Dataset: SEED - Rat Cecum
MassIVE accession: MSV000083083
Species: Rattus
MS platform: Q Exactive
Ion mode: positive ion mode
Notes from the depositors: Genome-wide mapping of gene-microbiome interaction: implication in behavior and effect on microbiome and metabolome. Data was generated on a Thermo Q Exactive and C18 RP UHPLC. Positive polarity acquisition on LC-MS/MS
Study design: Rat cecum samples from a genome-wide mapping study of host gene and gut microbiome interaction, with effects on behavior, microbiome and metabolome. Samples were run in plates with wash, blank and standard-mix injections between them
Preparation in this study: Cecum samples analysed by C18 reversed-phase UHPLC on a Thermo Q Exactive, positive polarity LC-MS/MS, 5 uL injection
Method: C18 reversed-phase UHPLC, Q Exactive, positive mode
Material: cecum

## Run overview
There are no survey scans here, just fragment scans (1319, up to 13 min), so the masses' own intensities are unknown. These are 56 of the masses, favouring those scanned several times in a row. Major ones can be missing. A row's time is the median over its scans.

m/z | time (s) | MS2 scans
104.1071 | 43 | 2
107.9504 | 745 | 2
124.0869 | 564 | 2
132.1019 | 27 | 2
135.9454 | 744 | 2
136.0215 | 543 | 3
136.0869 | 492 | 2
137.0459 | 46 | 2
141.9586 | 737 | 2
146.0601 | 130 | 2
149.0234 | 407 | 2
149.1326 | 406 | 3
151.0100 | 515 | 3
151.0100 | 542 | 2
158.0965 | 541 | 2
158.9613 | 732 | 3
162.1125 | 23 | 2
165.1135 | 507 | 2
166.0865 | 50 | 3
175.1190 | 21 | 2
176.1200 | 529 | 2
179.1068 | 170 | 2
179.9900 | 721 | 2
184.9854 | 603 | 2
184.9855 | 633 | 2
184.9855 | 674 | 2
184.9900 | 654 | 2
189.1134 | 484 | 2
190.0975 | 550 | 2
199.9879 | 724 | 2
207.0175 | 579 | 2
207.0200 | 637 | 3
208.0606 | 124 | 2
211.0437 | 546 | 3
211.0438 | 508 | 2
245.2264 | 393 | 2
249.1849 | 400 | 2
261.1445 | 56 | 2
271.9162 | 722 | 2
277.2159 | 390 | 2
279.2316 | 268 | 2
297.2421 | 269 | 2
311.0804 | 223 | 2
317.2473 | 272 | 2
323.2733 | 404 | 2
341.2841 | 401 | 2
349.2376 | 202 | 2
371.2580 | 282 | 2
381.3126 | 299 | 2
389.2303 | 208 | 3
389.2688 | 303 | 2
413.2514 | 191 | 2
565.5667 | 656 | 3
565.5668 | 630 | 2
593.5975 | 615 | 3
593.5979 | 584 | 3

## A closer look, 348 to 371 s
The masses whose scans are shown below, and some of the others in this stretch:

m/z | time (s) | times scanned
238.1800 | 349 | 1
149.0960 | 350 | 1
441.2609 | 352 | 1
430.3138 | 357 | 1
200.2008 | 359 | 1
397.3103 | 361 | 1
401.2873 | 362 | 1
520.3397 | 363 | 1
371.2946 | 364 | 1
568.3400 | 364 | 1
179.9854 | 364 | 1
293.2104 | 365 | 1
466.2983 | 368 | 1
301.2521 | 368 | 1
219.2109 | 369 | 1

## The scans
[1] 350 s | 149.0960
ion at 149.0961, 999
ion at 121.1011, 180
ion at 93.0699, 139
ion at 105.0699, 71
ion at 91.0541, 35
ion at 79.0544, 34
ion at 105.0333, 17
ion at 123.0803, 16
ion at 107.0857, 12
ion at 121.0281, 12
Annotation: Ion formula C10H13O+; adduct and structure open. Confidence 1.00.
Assigned peaks: 79.0544 C6H7+ (loss of C4H6O); 91.0541 C7H7+ (loss of C3H6O); 93.0699 C7H9+ (loss of C3H4O); 105.0333 C7H5O+ (loss of C3H8); 105.0699 C8H9+ (loss of C2H4O); 107.0857 C8H11+ (loss of C2H2O); 121.1011 C9H13+ (loss of CO); 123.0803 C8H11O+ (loss of C2H2); 149.0961 precursor

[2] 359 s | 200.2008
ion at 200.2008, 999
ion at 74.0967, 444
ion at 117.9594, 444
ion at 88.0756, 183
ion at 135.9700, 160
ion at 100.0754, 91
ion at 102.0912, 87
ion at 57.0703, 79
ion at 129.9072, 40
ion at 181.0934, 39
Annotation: Ion C12H26NO+, likely [M+H]+ of C12H25NO; structure open. Confidence 0.97.
Assigned peaks: 57.0703 C4H9+; 74.0967 C4H12N+; 88.0756 C4H10NO+; 100.0754 C5H10NO+; 102.0912 C5H12NO+ (loss of C7H14); 200.2008 precursor
Chance of each structure for C12H25NO [M+H]+: N,N-diethyloctanamide, CCCCCCCC(=O)N(CC)CC 9%; Dodecanamide, CCCCCCCCCCCC(N)=O 7%; not listed 84%

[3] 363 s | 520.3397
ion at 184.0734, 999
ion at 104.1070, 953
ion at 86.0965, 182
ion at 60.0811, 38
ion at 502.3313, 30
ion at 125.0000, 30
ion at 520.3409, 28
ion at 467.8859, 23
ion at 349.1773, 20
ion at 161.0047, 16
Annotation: lysophosphatidylcholine; LPC 18:2; C26H50NO7P; [M+H]+. Double-bond position and branching are not determined.
Assigned peaks: 86.0965 C5H12N+; 104.1070 C5H14NO+; 184.0734 C5H15NO4P+; 520.3409 precursor

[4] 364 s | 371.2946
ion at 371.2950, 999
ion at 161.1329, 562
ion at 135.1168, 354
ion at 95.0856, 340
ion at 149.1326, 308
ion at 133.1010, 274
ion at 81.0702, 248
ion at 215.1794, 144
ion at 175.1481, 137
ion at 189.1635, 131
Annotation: Ion formula C25H39O2+; adduct and structure open. Confidence 1.00. Likely class: Steroids and steroid derivatives.
Assigned peaks: 81.0702 C6H9+; 95.0856 C7H11+; 133.1010 C10H13+; 135.1168 C10H15+; 149.1326 C11H17+; 161.1329 C12H17+; 175.1481 C13H19+; 189.1635 C14H21+; 215.1794 C16H23+; 371.2950 precursor

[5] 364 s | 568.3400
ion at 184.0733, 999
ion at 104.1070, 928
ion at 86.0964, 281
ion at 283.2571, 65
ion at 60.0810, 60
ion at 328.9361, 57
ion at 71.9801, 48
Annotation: Level 3: LPC 22:6 | C30H50NO7P | [M+H]+.
Assigned peaks: 60.0810 C3H10N+; 86.0964 C5H12N+; 104.1070 C5H14NO+; 184.0733 C5H15NO4P+

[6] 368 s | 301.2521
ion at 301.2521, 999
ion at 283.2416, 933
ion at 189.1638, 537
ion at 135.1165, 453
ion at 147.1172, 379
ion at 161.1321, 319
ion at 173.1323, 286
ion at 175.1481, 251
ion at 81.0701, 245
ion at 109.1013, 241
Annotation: Ion formula C21H33O+; adduct and structure open. Confidence 1.00.
Assigned peaks: 81.0701 C6H9+; 109.1013 C8H13+; 135.1165 C10H15+; 147.1172 C11H15+; 161.1321 C12H17+; 173.1323 C13H17+; 175.1481 C13H19+; 189.1638 C14H21+; 283.2416 C21H31+ (loss of H2O); 301.2521 precursor

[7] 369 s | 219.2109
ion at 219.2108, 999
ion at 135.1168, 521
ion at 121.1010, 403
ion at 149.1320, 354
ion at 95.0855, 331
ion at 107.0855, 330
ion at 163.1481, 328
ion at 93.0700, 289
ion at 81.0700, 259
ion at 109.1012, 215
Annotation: Ion formula C16H27+; adduct and structure open. Confidence 1.00.
Assigned peaks: 81.0700 C6H9+; 93.0700 C7H9+; 95.0855 C7H11+; 107.0855 C8H11+; 109.1012 C8H13+; 121.1010 C9H13+ (loss of C7H14); 135.1168 C10H15+ (loss of C6H12); 149.1320 C11H17+ (loss of C5H10); 163.1481 C12H19+ (loss of C4H8); 219.2108 precursor

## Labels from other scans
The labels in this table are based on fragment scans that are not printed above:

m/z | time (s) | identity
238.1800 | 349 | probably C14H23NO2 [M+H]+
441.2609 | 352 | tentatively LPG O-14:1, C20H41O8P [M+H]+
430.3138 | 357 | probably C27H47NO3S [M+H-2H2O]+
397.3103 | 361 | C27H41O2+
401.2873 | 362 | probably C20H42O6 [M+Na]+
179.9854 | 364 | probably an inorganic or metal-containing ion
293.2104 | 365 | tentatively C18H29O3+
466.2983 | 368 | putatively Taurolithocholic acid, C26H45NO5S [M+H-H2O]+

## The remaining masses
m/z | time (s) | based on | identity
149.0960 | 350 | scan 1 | C10H13O+
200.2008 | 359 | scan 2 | probably C12H25NO [M+H]+
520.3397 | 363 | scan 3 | LPC 18:2, C26H50NO7P [M+H]+
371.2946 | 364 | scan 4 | C25H39O2+
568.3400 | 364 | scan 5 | LPC 22:6, C30H50NO7P [M+H]+
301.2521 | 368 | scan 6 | C21H33O+
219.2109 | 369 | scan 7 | C16H27+